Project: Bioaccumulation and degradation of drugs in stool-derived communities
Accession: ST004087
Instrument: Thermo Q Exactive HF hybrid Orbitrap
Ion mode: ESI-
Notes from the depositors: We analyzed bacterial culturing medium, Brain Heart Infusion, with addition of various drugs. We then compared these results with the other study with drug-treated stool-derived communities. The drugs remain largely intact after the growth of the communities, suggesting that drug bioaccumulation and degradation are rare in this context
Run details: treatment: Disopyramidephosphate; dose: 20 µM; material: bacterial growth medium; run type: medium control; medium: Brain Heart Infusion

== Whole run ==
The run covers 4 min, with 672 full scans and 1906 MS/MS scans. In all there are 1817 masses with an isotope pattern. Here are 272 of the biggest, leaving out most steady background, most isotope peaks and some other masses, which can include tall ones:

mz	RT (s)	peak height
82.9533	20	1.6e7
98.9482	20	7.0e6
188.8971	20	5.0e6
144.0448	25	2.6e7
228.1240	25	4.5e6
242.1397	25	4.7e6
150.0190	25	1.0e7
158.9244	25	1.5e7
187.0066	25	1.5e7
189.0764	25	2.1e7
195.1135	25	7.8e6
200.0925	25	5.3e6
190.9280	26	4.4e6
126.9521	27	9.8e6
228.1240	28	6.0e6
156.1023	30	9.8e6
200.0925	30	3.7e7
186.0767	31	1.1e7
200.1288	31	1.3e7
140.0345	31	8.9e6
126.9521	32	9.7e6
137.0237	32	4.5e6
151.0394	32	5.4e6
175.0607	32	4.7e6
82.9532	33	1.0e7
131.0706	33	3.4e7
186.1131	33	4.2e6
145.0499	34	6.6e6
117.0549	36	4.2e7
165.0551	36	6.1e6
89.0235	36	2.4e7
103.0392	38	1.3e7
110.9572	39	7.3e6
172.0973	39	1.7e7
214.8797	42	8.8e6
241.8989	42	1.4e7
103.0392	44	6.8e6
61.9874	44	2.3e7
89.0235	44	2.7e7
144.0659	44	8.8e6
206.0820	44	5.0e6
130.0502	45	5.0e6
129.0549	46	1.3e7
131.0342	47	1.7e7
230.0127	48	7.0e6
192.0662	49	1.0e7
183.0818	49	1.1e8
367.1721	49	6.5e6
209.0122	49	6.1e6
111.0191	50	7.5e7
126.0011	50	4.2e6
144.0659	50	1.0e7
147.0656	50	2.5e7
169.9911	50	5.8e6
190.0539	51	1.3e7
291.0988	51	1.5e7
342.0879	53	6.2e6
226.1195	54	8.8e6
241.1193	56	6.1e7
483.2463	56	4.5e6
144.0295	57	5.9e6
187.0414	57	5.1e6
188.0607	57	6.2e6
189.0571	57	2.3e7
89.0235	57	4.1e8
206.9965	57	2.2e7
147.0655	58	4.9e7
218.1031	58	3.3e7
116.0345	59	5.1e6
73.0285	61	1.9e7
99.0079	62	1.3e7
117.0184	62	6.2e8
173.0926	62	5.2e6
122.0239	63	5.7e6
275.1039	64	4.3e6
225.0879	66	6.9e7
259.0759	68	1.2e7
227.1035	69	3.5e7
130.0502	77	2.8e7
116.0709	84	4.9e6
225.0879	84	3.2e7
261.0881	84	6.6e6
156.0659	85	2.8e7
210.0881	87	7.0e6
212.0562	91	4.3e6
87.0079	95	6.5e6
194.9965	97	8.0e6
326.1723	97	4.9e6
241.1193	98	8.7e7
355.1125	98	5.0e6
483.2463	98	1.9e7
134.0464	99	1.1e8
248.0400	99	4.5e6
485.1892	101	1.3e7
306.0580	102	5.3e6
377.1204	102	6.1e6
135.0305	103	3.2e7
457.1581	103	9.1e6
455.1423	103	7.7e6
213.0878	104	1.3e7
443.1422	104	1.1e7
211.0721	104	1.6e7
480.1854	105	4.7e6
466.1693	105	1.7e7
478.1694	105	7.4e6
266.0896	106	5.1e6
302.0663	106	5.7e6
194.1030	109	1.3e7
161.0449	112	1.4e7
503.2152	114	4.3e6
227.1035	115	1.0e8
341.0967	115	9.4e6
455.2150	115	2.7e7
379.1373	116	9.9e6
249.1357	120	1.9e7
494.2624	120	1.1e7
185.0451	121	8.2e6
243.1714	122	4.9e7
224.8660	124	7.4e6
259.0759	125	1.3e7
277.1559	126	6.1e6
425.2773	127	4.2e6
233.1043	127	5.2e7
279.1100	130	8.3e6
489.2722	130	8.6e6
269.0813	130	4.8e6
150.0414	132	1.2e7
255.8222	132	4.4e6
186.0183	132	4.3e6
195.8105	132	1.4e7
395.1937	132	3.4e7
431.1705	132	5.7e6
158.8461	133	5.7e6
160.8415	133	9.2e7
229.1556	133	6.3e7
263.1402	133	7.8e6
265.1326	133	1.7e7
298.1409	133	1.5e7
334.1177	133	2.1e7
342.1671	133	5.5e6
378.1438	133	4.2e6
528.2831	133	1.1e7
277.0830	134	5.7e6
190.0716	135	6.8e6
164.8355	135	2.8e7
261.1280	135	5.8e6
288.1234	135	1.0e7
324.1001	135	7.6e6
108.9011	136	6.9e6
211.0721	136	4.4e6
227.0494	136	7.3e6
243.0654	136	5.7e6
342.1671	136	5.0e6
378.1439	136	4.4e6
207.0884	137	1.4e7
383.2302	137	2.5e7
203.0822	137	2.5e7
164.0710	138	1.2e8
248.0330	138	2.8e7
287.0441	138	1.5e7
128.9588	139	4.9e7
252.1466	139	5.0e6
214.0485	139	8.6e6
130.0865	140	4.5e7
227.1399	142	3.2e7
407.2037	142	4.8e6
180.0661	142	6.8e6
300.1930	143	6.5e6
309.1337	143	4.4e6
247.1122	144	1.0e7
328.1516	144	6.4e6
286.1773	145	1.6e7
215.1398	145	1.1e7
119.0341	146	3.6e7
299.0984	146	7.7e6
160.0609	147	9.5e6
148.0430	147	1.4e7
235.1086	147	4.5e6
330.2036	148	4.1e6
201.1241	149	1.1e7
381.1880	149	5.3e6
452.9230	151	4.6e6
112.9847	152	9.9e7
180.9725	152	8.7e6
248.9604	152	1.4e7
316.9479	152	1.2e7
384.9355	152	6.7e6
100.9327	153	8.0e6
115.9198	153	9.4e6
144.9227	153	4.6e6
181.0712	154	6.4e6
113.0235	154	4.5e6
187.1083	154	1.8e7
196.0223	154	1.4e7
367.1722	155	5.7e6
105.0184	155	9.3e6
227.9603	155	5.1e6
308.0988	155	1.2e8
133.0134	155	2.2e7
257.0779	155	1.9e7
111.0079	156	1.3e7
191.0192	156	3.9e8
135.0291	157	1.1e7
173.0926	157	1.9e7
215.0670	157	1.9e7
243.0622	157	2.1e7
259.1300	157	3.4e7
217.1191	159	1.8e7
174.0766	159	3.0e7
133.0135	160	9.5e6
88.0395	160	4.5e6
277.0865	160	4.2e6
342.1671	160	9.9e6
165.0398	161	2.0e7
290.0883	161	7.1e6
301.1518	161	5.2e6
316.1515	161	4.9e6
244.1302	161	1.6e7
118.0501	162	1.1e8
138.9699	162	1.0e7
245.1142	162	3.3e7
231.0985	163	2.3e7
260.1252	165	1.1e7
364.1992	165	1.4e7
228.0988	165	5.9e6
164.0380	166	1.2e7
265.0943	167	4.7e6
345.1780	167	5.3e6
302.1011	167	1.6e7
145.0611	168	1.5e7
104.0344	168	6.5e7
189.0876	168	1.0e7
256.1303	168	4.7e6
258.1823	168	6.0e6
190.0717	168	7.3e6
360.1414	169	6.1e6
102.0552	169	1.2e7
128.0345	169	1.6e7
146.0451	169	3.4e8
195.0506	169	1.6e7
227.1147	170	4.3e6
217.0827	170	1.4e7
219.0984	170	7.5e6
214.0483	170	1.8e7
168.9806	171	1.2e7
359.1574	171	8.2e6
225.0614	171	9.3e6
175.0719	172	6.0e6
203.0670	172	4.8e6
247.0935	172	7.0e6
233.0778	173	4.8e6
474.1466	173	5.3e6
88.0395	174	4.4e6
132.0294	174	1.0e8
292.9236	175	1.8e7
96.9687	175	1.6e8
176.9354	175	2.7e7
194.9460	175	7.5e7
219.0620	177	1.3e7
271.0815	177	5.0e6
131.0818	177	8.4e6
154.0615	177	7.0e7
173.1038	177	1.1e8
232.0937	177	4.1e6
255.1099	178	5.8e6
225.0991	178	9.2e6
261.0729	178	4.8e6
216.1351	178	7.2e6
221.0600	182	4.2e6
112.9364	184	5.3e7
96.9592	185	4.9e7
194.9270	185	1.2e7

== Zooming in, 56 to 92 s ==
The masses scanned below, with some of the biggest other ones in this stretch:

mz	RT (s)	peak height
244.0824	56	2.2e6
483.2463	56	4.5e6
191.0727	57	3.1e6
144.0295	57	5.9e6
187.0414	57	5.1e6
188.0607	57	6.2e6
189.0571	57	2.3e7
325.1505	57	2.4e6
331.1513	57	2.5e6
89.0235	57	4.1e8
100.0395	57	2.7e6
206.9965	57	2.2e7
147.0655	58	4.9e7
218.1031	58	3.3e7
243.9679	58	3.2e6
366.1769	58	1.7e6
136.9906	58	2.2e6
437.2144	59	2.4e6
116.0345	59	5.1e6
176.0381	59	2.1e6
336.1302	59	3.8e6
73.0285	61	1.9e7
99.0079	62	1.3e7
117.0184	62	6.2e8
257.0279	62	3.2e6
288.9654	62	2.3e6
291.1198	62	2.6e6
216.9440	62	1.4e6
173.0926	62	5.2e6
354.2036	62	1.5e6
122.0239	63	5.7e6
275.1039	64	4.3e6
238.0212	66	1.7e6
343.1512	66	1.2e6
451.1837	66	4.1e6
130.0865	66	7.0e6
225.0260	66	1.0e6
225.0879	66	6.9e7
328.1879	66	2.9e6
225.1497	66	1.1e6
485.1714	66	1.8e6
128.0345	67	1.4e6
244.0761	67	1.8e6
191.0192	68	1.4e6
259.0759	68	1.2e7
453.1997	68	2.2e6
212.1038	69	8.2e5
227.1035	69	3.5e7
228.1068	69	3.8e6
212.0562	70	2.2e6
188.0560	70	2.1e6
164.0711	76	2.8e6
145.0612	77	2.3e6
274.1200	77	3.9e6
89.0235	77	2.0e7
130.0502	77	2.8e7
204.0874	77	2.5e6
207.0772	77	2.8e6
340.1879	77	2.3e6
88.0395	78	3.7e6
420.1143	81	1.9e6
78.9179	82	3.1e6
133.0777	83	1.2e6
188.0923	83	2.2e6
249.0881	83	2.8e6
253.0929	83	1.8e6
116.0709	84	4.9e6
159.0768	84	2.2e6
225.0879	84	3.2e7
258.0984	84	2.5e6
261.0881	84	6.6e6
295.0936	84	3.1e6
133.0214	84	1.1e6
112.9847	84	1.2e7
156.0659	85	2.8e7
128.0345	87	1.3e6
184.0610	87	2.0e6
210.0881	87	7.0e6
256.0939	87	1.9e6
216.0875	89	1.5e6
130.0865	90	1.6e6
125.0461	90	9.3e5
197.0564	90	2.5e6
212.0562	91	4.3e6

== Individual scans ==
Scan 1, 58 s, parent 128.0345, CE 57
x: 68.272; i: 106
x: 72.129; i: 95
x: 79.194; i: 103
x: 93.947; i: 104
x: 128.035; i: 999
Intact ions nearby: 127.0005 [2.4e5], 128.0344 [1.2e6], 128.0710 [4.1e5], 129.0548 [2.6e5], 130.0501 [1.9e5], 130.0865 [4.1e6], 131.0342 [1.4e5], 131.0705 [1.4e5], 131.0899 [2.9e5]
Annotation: The ion is C5H6NO3-. This scan alone may not settle the call.

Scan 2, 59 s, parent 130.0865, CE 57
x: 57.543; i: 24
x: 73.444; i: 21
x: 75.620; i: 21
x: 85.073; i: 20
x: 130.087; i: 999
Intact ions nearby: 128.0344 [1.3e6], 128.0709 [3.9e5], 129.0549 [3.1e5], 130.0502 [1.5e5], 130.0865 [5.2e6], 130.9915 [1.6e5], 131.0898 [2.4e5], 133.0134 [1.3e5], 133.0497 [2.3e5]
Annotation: Ion formula probably C6H12NO2-. This scan alone may not settle the call.

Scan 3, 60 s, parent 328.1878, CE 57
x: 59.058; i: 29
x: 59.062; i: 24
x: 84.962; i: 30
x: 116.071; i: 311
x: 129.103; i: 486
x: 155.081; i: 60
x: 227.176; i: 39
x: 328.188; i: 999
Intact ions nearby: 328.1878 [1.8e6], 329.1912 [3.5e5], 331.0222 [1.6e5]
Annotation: The ion is C15H26N3O5-.
Assigned peaks:
  328.188 = C15H26N3O5- (precursor)
  227.176 = C12H23N2O2-
  155.081 = C7H11N2O2-
  129.103 = C6H13N2O-
  116.071 = C5H10NO2-
  59.062 = C2H7N2-

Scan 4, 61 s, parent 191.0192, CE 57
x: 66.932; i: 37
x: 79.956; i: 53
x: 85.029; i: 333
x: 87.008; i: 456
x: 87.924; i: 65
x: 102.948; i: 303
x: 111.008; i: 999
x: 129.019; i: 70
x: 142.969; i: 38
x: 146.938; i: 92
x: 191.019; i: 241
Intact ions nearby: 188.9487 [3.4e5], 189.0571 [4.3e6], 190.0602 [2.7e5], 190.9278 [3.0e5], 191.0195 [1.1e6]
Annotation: Neutral formula C6H8O7 ([M-H]-); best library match Citric acid, SMILES O=C(O)CC(O)(CC(=O)O)C(=O)O.
Assigned peaks:
  191.019 = C6H7O7- (precursor)
  129.019 = C5H5O4- (CH2O3 lost)
  111.008 = C5H3O3- (CH4O4 lost)
  87.008 = C3H3O3-
  85.029 = C4H5O2-

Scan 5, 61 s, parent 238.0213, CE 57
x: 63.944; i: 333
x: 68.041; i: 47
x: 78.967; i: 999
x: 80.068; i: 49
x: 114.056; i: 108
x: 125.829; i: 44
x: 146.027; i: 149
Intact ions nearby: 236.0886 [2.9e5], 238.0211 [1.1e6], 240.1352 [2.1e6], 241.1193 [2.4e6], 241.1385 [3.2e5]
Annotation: C7H12NO4S2-; most likely C7H13NO4S2 as [M-H]-. No structure assigned. Class: Carboxylic acids and derivatives.
Candidates for C7H13NO4S2 [M-H]-, with the chance of each:
  8% CSSCC(NC(=O)C(C)O)C(=O)O (in silico)
  7% CSSCC(NC(C)C(=O)O)C(=O)O (in silico)
  85% other
Assigned peaks:
  146.027 = C5H8NO2S- (C2H4O2S lost)
  114.056 = C5H8NO2-
  78.967 = CH3S2-

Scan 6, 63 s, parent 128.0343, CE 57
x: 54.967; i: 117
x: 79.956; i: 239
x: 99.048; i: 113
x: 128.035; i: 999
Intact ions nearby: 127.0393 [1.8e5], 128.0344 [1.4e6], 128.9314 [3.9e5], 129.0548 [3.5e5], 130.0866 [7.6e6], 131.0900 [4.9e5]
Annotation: Ion formula probably C5H6NO3-.

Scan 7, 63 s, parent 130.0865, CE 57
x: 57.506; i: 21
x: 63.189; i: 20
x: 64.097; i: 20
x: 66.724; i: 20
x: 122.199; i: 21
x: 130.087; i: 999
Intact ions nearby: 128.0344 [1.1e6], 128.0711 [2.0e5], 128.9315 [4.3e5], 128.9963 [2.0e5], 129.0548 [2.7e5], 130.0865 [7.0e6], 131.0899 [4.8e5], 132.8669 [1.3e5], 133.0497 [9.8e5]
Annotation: Ion formula probably C6H12NO2-. This scan alone may not settle the call.

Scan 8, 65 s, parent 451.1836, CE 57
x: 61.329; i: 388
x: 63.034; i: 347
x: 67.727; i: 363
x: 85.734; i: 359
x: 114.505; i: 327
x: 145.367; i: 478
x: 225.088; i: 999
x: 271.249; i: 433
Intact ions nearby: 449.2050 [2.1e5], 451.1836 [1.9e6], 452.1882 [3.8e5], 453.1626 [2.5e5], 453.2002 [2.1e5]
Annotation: The ion is C20H27N4O8-. Another ion of the same compound would help confirm this. Some main peaks are unassigned, so the spectrum may be mixed.

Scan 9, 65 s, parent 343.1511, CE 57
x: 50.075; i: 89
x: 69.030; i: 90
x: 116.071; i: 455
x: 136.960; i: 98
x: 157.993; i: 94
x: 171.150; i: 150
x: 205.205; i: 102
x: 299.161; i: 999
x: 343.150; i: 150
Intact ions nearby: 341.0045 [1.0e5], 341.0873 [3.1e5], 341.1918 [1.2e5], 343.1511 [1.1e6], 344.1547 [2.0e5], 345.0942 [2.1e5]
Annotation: Ion formula probably C15H23N2O7-.
Assigned peaks:
  343.150 = C15H23N2O7- (precursor)
  299.161 = C14H23N2O5- (CO2 lost)
  171.150 = C9H19N2O-
  116.071 = C5H10NO2-

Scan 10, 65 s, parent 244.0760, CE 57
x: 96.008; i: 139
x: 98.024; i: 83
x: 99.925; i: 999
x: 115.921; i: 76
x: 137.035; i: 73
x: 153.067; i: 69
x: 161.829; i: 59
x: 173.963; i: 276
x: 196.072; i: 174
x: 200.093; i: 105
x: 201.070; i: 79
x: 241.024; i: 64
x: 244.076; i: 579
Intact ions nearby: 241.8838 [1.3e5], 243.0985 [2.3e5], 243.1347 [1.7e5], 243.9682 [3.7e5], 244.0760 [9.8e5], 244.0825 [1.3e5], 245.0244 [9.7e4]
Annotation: C9H14N3O3S-; most likely C9H15N3O3S as [M-H]-. No structure assigned. Some main peaks are unassigned, so the spectrum may be mixed.

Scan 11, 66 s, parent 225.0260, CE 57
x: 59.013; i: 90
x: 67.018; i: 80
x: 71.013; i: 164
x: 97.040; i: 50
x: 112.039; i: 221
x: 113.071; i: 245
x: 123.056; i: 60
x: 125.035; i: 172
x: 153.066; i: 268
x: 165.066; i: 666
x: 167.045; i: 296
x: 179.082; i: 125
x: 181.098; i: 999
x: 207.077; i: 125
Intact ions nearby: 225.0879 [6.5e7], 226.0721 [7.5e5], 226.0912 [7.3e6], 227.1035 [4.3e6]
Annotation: Not annotated. The spectrum may be mixed.

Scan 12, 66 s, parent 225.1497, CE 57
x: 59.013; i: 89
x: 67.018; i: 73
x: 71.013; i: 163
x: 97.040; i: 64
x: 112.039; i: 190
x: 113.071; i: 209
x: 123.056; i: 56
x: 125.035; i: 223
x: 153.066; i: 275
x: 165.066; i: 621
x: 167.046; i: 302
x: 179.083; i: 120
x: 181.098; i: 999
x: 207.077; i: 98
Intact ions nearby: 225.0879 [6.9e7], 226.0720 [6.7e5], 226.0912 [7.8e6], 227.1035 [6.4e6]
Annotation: No confident match or formula. The spectrum may be mixed.

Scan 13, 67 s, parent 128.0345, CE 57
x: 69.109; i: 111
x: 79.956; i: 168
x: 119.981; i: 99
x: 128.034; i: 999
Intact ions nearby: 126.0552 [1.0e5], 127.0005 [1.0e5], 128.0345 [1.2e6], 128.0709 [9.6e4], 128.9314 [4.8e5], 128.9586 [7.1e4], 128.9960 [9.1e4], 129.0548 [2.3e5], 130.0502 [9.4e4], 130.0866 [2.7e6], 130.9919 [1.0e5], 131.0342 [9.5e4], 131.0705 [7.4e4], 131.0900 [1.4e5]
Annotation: Ion formula probably C5H6NO3-. This scan alone may not settle the call.

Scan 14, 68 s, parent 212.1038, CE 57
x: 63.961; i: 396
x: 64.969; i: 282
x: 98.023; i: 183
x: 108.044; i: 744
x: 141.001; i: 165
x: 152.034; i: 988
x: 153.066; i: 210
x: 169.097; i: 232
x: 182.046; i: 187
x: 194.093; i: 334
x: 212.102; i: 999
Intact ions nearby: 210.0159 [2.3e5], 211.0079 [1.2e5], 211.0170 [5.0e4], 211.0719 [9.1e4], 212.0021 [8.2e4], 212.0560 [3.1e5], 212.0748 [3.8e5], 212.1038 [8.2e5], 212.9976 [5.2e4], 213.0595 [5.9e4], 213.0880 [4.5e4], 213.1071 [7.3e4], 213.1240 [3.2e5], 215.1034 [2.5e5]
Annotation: Losses from the precursor: H2O to 194.093, HNCO to 169.097.

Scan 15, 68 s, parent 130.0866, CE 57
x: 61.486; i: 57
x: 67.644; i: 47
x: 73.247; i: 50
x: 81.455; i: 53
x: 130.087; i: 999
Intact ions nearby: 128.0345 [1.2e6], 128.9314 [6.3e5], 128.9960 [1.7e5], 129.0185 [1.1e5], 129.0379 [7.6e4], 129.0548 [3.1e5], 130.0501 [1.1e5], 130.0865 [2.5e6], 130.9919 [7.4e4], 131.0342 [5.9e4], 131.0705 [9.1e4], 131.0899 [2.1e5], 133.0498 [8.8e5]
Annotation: Ion formula probably C6H12NO2-. This scan alone may not settle the call.

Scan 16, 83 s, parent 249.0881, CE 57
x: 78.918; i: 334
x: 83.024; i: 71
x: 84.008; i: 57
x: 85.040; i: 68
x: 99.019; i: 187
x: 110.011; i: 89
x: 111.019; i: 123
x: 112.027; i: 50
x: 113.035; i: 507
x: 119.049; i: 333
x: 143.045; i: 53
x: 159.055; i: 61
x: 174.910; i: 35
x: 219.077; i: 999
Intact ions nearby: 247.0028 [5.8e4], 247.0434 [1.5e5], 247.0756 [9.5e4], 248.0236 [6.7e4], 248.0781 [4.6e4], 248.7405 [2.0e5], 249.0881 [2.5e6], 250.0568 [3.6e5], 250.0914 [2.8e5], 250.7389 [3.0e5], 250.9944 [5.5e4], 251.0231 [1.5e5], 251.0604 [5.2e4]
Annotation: Likely Cyclo-(D-seryl-tyrosyl), O=C1NC(Cc2ccc(O)cc2)C(=O)NC1CO or a close isomer (C12H14N2O4, [M-H]-). Class: Carboxylic acids and derivatives.
Assigned peaks:
  219.077 = C11H11N2O3- (CH2O lost)
  159.055 = C9H7N2O- (C3H6O3 lost)
  143.045 = C5H7N2O3-
  119.049 = C8H7O-
  113.035 = C4H5N2O2-
  111.019 = C4H3N2O2-
  99.019 = C3H3N2O2-
  85.040 = C3H5N2O-
  84.008 = C3H2NO2-
  83.024 = C3H3N2O-

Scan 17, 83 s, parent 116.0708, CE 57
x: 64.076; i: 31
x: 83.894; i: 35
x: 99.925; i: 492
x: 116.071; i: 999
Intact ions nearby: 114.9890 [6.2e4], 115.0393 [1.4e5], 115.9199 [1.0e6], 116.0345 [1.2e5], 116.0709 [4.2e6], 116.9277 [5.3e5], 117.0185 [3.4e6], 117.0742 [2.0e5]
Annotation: Ion formula probably C5H10NO2-. Possibly formed in the source.

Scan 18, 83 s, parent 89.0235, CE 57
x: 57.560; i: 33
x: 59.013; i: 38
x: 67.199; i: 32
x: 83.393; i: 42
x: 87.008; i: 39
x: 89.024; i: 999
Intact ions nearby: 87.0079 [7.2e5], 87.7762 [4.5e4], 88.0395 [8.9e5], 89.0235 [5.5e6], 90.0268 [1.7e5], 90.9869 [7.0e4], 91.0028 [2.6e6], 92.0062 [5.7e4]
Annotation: The ion is C3H5O3-. This scan alone may not settle the call.

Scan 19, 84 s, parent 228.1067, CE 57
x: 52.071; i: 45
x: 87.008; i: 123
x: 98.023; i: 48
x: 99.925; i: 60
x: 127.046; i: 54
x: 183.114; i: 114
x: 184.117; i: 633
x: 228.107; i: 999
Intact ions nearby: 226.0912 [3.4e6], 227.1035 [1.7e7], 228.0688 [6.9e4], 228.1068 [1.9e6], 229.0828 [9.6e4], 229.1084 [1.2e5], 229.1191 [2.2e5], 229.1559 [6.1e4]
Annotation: The ion is C10H15N2O4-. What was isolated is the M+1 isotope of that ion.

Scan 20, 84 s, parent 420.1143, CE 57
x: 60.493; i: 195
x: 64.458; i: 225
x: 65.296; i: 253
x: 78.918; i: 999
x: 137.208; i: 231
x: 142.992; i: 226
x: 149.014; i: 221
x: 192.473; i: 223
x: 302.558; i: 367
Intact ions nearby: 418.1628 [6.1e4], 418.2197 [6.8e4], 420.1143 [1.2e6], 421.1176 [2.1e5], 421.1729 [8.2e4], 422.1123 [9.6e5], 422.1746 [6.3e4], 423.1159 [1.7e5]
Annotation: Ion formula probably C17H23BrN7O-. This scan alone may not settle the call. Some main peaks are unassigned, so the spectrum may be mixed.

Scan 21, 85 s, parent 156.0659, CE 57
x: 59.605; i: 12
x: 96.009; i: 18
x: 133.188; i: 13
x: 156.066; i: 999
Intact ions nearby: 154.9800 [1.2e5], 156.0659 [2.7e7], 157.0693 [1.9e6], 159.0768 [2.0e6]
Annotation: The ion is C7H10NO3-. This scan alone may not settle the call.

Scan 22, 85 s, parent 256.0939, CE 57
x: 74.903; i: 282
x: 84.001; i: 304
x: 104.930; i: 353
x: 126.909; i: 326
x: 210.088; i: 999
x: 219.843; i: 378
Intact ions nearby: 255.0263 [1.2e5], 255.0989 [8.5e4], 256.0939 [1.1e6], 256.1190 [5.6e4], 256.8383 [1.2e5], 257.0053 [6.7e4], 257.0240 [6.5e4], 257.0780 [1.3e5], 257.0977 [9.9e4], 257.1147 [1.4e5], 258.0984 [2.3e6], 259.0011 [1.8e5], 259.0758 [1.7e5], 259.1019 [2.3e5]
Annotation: The ion is C10H14N3O5-. Another ion of the same compound would help confirm this. Some main peaks are unassigned, so the spectrum may be mixed.

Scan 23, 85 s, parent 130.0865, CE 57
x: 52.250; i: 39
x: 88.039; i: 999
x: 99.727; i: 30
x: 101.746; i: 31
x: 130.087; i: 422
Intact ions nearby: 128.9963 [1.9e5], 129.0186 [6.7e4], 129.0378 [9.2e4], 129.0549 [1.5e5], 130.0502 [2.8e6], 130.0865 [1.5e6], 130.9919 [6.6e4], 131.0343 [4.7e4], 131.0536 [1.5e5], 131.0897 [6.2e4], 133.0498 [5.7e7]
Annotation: The ion is C6H12NO2-. This scan alone may not settle the call. The spectrum may be mixed.
Assigned peaks:
  130.087 = C6H12NO2- (precursor)
  88.039 = C3H6NO2- (C3H6 lost)

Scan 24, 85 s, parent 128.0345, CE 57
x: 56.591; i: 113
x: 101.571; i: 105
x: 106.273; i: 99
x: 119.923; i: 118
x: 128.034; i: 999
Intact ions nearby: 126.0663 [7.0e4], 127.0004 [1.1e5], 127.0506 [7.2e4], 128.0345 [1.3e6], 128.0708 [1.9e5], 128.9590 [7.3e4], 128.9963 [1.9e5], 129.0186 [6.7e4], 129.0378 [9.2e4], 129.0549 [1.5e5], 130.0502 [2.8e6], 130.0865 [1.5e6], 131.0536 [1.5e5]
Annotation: The ion is C5H6NO3-. This scan alone may not settle the call.

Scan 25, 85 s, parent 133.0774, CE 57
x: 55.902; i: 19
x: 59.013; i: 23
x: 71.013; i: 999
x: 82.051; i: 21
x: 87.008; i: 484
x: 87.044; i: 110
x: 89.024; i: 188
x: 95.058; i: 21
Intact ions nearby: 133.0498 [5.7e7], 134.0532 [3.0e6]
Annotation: Unknown. The spectrum may be mixed.

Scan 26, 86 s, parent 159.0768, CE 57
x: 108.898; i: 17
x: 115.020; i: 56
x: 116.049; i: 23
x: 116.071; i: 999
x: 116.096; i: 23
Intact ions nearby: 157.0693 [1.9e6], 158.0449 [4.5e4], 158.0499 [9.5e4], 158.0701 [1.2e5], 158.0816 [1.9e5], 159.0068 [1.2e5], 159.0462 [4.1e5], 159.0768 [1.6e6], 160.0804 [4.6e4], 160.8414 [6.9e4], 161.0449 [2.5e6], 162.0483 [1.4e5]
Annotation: Tentatively N-carbamoyl-valine, CC(C)C(NC(N)=O)C(=O)O (C6H12N2O3, [M-H]-).
Candidates for C6H12N2O3 [M-H]-, with the chance of each:
  61% N-carbamoyl-valine, CC(C)C(NC(N)=O)C(=O)O
  39% other
Assigned peaks:
  116.071 = C5H10NO2- (HNCO lost)

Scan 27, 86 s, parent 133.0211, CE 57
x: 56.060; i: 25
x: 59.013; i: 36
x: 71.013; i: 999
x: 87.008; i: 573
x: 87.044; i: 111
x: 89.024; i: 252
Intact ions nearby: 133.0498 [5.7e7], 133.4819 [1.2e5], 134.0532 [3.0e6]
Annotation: Not annotated. The spectrum may be mixed.

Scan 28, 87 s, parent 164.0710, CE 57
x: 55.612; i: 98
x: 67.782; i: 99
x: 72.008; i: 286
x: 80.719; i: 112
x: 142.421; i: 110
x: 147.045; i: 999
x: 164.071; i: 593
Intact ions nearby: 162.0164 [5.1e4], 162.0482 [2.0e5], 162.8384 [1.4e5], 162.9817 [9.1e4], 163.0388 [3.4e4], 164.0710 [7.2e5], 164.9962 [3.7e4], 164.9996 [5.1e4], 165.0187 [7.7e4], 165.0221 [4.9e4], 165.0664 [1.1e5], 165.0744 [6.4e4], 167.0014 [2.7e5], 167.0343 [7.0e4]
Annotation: Best structure, with high confidence: Phenylalanine, NC(Cc1ccccc1)C(=O)O (C9H11NO2, [M-H]-). Class: Carboxylic acids and derivatives.
Candidates for C9H11NO2 [M-H]-, with the chance of each:
  97% Phenylalanine, NC(Cc1ccccc1)C(=O)O
  3% other
Assigned peaks:
  164.071 = C9H10NO2- (precursor)
  147.045 = C9H7O2- (NH3 lost)
  72.008 = C2H2NO2- (C7H8 lost)

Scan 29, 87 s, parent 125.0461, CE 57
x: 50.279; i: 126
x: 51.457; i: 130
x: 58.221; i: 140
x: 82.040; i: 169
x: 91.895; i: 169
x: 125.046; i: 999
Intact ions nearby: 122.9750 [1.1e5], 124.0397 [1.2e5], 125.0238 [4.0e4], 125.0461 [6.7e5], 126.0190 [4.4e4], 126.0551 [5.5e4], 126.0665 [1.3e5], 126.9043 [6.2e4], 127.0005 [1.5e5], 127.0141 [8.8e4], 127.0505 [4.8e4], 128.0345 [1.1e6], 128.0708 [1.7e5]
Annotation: The ion is C4H5N4O-. This scan alone may not settle the call.

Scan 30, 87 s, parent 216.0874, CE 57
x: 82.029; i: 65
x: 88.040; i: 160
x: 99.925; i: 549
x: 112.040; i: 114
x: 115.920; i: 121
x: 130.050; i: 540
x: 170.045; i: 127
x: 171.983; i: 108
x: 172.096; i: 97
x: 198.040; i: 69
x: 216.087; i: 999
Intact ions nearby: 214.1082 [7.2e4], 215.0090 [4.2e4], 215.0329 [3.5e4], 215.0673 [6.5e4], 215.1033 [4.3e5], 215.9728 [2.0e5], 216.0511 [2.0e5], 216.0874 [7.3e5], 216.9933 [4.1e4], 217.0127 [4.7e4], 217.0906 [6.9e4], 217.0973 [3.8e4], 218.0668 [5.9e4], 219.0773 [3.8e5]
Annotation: Ion formula probably C9H14NO5-.
Assigned peaks:
  216.087 = C9H14NO5- (precursor)
  172.096 = C8H14NO3- (CO2 lost)
  170.045 = C7H8NO4- (C2H6O lost)
  130.050 = C5H8NO3- (C4H6O2 lost)
  112.040 = C5H6NO2-
  88.040 = C3H6NO2-
  82.029 = C4H4NO-

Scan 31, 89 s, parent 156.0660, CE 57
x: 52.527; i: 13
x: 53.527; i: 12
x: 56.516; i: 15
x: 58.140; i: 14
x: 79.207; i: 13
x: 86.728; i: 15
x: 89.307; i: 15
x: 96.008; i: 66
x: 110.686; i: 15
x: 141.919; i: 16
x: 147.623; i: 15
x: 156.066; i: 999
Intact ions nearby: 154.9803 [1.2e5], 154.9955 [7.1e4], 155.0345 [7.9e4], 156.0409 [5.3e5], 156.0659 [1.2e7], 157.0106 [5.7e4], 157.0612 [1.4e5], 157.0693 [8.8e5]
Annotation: The ion is C7H10NO3-. This scan alone may not settle the call.

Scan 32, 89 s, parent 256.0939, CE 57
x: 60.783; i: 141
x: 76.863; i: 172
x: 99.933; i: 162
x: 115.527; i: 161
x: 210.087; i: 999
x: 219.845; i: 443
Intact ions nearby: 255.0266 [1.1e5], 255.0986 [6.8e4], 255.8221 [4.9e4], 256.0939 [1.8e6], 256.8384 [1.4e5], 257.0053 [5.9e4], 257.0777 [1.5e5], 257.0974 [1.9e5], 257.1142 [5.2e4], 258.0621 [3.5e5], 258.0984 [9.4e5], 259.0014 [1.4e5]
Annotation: Ion formula probably C10H14N3O5-. Some main peaks are unassigned, so the spectrum may be mixed.

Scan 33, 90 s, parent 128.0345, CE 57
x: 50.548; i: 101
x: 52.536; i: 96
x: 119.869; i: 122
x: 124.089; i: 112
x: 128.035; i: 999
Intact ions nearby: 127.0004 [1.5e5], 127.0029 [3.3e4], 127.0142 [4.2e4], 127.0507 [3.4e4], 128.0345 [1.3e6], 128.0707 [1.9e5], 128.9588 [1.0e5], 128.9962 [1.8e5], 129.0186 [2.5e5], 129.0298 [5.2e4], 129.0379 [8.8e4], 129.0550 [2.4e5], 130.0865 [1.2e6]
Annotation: The ion is C5H6NO3-. This scan alone may not settle the call.

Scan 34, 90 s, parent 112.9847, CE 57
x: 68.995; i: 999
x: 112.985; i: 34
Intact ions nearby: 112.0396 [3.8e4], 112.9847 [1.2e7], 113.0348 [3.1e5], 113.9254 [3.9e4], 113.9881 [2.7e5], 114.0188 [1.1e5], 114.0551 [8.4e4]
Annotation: [M-H]- of C2HF3O2, probably Trifluoroacetic acid, O=C(O)C(F)(F)F. Class: Carboxylic acids and derivatives. This scan alone may not settle the call.
Candidates for C2HF3O2 [M-H]-, with the chance of each:
  77% Trifluoroacetic acid, O=C(O)C(F)(F)F
  23% other
Assigned peaks:
  112.985 = C2F3O2- (precursor)
  68.995 = CF3- (CO2 lost)

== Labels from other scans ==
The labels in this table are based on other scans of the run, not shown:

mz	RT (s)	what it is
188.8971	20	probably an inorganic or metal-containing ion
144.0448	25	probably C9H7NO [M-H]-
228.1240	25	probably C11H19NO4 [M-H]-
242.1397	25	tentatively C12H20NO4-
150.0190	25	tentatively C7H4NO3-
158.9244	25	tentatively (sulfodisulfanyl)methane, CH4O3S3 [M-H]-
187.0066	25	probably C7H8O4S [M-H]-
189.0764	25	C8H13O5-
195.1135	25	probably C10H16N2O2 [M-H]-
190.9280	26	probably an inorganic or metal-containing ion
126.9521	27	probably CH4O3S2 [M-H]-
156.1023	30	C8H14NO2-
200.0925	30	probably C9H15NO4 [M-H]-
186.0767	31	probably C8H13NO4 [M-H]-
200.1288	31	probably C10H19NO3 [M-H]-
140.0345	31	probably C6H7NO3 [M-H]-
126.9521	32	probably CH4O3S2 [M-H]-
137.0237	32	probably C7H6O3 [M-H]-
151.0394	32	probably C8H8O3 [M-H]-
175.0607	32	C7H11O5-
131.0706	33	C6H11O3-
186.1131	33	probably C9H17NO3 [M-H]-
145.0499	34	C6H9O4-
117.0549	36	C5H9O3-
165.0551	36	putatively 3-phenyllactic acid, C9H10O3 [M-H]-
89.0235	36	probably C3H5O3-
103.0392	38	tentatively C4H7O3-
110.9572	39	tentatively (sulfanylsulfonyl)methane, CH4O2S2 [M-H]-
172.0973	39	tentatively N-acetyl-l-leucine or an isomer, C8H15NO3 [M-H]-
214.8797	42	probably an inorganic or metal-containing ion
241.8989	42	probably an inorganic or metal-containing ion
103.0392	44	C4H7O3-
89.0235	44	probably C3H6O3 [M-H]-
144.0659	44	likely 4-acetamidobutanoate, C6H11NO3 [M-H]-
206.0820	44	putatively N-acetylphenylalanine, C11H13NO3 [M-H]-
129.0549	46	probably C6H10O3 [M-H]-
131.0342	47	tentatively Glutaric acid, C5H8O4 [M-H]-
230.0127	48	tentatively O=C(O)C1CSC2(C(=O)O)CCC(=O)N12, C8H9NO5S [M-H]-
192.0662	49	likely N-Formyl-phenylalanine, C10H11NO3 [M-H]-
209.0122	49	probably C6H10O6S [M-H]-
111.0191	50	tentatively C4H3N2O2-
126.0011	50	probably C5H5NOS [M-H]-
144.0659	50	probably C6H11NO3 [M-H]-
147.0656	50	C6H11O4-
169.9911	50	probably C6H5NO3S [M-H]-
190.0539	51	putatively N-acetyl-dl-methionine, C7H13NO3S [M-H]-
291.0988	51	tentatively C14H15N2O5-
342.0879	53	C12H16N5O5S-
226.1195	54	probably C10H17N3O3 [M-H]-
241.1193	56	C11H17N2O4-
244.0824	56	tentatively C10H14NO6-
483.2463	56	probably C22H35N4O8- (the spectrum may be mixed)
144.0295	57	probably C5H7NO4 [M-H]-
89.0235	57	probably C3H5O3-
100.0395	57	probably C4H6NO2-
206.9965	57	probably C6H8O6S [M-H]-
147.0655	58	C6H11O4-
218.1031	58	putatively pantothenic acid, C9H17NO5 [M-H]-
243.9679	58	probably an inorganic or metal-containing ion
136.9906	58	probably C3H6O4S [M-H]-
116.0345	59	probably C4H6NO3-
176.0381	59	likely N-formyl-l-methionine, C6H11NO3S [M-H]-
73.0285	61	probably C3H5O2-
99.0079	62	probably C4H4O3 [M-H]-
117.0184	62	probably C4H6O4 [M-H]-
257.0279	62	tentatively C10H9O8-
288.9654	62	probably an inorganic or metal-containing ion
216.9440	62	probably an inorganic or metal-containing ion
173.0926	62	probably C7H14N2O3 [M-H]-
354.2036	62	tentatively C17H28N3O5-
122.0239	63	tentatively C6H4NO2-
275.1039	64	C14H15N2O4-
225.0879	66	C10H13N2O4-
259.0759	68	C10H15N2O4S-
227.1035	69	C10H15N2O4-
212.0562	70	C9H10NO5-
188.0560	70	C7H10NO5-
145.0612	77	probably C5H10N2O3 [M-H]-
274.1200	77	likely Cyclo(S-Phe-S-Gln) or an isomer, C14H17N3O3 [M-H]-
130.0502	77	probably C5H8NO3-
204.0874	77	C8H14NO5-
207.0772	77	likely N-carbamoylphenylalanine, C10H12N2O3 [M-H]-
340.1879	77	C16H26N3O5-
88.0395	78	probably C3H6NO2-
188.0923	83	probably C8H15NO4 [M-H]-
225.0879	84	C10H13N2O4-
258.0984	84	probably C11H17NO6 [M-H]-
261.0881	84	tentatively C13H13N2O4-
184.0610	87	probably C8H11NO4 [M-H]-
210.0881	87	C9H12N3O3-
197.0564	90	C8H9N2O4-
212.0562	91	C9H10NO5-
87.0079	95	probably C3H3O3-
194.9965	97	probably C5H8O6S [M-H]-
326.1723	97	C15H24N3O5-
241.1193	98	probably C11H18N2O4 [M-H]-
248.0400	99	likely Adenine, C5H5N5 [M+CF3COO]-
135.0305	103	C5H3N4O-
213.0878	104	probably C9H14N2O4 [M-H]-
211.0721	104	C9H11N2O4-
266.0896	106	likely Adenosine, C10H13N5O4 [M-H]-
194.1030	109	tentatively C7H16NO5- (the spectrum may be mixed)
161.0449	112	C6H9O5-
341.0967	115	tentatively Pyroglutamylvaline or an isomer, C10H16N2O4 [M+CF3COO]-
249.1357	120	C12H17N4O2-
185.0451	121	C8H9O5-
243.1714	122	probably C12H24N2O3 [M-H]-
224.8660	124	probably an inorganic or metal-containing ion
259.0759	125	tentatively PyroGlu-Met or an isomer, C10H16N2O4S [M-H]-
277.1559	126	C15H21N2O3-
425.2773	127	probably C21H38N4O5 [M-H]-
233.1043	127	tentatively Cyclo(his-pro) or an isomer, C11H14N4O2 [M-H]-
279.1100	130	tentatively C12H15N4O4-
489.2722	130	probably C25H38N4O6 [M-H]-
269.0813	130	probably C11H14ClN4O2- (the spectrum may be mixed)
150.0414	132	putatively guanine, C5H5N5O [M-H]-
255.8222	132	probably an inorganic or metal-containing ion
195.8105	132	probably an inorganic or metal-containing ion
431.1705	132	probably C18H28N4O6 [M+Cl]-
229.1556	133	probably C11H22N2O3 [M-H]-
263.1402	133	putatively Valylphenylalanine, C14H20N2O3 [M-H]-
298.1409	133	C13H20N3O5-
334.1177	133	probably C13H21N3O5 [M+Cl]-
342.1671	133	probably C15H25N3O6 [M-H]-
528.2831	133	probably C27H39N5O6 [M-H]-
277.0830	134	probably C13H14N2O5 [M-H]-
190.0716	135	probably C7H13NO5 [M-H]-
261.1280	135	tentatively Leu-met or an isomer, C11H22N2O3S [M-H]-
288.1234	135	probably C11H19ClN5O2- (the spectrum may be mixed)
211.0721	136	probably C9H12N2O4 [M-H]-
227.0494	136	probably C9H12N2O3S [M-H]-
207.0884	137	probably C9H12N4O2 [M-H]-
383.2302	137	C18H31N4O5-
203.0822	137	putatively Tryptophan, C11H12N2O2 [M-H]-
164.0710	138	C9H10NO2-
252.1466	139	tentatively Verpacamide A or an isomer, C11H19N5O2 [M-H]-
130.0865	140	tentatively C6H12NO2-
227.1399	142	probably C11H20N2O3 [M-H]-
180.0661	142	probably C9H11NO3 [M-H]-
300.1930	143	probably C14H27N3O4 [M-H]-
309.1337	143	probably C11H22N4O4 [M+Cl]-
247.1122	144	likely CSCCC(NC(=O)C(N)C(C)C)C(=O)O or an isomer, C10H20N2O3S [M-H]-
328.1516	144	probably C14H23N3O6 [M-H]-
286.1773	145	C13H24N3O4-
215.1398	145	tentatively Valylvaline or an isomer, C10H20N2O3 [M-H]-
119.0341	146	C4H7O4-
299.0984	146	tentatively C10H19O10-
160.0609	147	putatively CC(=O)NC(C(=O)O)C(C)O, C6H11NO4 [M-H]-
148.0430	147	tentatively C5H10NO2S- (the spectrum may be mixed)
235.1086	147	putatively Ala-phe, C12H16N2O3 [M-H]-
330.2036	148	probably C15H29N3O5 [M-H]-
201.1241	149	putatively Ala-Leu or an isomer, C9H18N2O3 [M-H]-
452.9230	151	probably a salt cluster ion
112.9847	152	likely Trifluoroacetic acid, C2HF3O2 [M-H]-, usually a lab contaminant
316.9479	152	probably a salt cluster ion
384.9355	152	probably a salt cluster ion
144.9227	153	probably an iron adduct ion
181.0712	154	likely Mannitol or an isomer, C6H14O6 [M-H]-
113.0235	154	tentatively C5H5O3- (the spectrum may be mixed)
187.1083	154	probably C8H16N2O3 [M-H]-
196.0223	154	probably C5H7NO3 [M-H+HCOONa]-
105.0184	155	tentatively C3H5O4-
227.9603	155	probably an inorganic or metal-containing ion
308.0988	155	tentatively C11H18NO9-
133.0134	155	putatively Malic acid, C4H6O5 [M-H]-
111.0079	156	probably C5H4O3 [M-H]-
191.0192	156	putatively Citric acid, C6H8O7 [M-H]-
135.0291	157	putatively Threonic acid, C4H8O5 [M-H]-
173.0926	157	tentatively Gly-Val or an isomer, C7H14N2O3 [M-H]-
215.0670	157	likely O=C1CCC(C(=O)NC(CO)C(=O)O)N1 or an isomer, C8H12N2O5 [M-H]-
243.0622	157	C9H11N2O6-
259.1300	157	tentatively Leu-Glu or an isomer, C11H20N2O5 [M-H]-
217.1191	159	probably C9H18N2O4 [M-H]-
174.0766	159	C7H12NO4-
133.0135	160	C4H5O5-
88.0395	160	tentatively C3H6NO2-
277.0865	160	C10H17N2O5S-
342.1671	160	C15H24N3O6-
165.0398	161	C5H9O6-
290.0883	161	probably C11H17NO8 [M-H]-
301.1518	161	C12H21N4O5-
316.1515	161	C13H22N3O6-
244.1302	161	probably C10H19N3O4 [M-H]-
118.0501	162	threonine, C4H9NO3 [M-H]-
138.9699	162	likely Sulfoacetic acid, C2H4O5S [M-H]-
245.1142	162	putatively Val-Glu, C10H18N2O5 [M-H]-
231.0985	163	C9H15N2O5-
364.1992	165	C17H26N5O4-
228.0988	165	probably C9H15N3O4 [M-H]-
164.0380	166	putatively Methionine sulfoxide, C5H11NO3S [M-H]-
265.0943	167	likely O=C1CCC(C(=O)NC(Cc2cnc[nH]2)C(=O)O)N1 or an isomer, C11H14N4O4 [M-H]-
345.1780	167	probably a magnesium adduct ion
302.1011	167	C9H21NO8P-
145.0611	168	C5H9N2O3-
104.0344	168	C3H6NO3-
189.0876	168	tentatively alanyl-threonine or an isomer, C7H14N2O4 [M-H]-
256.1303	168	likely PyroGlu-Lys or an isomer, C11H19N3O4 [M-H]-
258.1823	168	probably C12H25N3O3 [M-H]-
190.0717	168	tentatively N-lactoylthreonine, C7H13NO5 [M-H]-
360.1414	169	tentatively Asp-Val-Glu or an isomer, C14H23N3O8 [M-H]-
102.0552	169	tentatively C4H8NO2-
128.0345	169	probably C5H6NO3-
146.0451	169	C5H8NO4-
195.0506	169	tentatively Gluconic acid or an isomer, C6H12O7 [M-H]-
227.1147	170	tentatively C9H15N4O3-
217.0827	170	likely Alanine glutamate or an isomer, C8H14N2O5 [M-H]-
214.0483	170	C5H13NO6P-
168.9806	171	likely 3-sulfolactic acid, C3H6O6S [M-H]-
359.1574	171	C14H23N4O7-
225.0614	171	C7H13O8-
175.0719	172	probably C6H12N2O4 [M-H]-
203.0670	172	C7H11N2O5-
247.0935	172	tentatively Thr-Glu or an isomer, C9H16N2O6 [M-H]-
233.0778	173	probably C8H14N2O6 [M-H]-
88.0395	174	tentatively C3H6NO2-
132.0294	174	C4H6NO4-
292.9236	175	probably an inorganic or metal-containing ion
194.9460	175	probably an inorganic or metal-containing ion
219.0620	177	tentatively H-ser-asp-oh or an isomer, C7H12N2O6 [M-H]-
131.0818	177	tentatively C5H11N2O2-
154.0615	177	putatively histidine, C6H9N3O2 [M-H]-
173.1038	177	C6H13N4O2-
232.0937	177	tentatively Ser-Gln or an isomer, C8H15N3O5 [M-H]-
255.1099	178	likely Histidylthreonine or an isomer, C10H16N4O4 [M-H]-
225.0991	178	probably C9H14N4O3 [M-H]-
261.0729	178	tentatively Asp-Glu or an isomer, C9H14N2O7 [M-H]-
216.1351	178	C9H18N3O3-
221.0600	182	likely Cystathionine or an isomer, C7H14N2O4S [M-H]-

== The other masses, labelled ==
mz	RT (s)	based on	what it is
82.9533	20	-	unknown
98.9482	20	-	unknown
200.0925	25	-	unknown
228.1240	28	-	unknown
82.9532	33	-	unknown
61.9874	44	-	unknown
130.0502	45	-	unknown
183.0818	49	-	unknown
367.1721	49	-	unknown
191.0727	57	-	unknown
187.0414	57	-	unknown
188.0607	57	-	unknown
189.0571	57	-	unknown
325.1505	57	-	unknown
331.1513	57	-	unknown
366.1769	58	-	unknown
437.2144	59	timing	probably [2M-H]- of the molecule that gives 218.1031 (putatively pantothenic acid)
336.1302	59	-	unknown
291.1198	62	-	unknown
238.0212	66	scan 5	probably C7H13NO4S2 [M-H]-
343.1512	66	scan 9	tentatively C15H23N2O7-
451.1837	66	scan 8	probably C20H27N4O8- (the spectrum may be mixed)
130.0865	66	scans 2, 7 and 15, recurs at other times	tentatively C6H12NO2- (perhaps background, or a peak's tail)
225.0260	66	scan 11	unknown
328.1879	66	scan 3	C15H26N3O5-
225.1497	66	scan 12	unknown
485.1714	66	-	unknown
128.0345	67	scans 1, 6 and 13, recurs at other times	probably C5H6NO3- (perhaps background, or a peak's tail)
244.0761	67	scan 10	probably C9H15N3O3S [M-H]- (the spectrum may be mixed)
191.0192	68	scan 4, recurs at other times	putatively Citric acid, C6H8O7 [M-H]- (perhaps background, or a peak's tail)
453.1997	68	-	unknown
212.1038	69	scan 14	unknown
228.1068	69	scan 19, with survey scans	probably an isotope peak of 227.1035
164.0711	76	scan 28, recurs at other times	Phenylalanine, C9H11NO2 [M-H]- (perhaps background, or a peak's tail)
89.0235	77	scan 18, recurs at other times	probably C3H5O3- (perhaps background, or a peak's tail)
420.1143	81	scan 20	tentatively C17H23BrN7O- (the spectrum may be mixed)
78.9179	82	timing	probably an in-source fragment of the molecule that gives 420.1143 (tentatively C17H23BrN7O-)
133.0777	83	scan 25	unknown
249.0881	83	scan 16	likely Cyclo-(D-seryl-tyrosyl) or an isomer, C12H14N2O4 [M-H]-
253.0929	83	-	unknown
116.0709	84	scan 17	tentatively C5H10NO2-
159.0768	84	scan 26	tentatively N-carbamoyl-valine, C6H12N2O3 [M-H]-
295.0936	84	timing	probably [M+HCOO]- of the molecule that gives 249.0881 (likely Cyclo-(D-seryl-tyrosyl) or an isomer)
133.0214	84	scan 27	unknown
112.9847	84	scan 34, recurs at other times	likely Trifluoroacetic acid, C2HF3O2 [M-H]-, usually a lab contaminant (perhaps background, or a peak's tail)
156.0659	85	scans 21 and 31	probably C7H10NO3-
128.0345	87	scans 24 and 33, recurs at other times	probably C5H6NO3- (perhaps background, or a peak's tail)
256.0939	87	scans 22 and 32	probably C10H14N3O5- (the spectrum may be mixed)
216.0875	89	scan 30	tentatively C9H14NO5-
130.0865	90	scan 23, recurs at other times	probably C6H12NO2- (the spectrum may be mixed) (perhaps background, or a peak's tail)
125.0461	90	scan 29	probably C4H5N4O-
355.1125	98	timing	probably [M+CF3COO]- of the molecule that gives 241.1193 (C11H18N2O4)
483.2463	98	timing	probably [2M-H]- of the molecule that gives 241.1193 (C11H18N2O4)
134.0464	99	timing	probably [M-H]- of the molecule that gives 248.0400 (likely Adenine)
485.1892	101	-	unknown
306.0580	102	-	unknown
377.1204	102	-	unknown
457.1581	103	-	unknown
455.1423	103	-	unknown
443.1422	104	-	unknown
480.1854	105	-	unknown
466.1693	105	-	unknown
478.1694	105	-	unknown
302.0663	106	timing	probably [M+Cl]- of the molecule that gives 266.0896 (likely Adenosine)
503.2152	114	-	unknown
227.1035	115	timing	probably [M-H]- of the molecule that gives 341.0967 (tentatively Pyroglutamylvaline or an isomer)
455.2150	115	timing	probably [2M-H]- of the molecule that gives 341.0967 (tentatively Pyroglutamylvaline or an isomer)
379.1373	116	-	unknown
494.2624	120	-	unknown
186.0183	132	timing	probably [M+Cl]- of the molecule that gives 150.0414 (putatively guanine)
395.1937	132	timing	probably [M-H]- of the molecule that gives 431.1705 (C18H28N4O6)
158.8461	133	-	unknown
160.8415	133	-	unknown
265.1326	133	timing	probably [M+Cl]- of the molecule that gives 229.1556 (C11H22N2O3)
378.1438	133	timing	probably [M+Cl]- of the molecule that gives 342.1671 (C15H25N3O6)
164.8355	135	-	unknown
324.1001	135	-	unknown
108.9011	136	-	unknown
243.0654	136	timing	probably [M+Cl]- of the molecule that gives 207.0884 (C9H12N4O2)
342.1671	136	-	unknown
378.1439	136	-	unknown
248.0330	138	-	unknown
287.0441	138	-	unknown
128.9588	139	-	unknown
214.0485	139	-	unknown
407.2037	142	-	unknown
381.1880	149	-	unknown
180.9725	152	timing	probably [M-H+HCOONa]- of the molecule that gives 112.9847 (likely Trifluoroacetic acid), usually a lab contaminant
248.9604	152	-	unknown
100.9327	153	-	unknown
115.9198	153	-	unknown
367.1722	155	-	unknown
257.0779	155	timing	probably [2M-H]- of the molecule that gives 196.0223 (C5H7NO3)
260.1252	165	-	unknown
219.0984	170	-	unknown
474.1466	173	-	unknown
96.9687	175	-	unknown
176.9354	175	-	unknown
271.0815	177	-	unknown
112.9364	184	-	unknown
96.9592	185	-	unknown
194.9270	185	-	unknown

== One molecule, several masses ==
- At 58 s, 2 masses probably come from one molecule, putatively pantothenic acid (C9H17NO5): 218.1031 [M-H]- and 437.2144 [2M-H]-.
- At 83 s, 2 masses probably come from one molecule, likely Cyclo-(D-seryl-tyrosyl) or an isomer (C12H14N2O4): 249.0881 [M-H]- and 295.0936 [M+HCOO]-.
- At 98 s, 3 masses probably come from one molecule, C11H18N2O4: 241.1193 [M-H]-, 355.1125 [M+CF3COO]- and 483.2463 [2M-H]-.
- At 99 s, 2 masses probably come from one molecule, likely Adenine (C5H5N5): 248.0400 [M+CF3COO]- and 134.0464 [M-H]-.
- At 106 s, 2 masses probably come from one molecule, likely Adenosine (C10H13N5O4): 266.0896 [M-H]- and 302.0663 [M+Cl]-.
- At 115 s, 3 masses probably come from one molecule, tentatively Pyroglutamylvaline or an isomer (C10H16N2O4): 341.0967 [M+CF3COO]-, 227.1035 [M-H]- and 455.2150 [2M-H]-.
- At 132 s, 2 masses probably come from one molecule, putatively guanine (C5H5N5O): 150.0414 [M-H]- and 186.0183 [M+Cl]-.
- At 132 s, 2 masses probably come from one molecule, C18H28N4O6: 431.1705 [M+Cl]- and 395.1937 [M-H]-.
- At 133 s, 2 masses probably come from one molecule, C11H22N2O3: 229.1556 [M-H]- and 265.1326 [M+Cl]-.
- At 133 s, 2 masses probably come from one molecule, C15H25N3O6: 342.1671 [M-H]- and 378.1438 [M+Cl]-.
- At 137 s, 2 masses probably come from one molecule, C9H12N4O2: 207.0884 [M-H]- and 243.0654 [M+Cl]-.
- At 152 s, 2 masses probably come from one molecule, likely Trifluoroacetic acid (C2HF3O2), usually a lab contaminant: 112.9847 [M-H]- and 180.9725 [M-H+HCOONa]-.
- At 154 s, 2 masses probably come from one molecule, C5H7NO3: 196.0223 [M-H+HCOONa]- and 257.0779 [2M-H]-.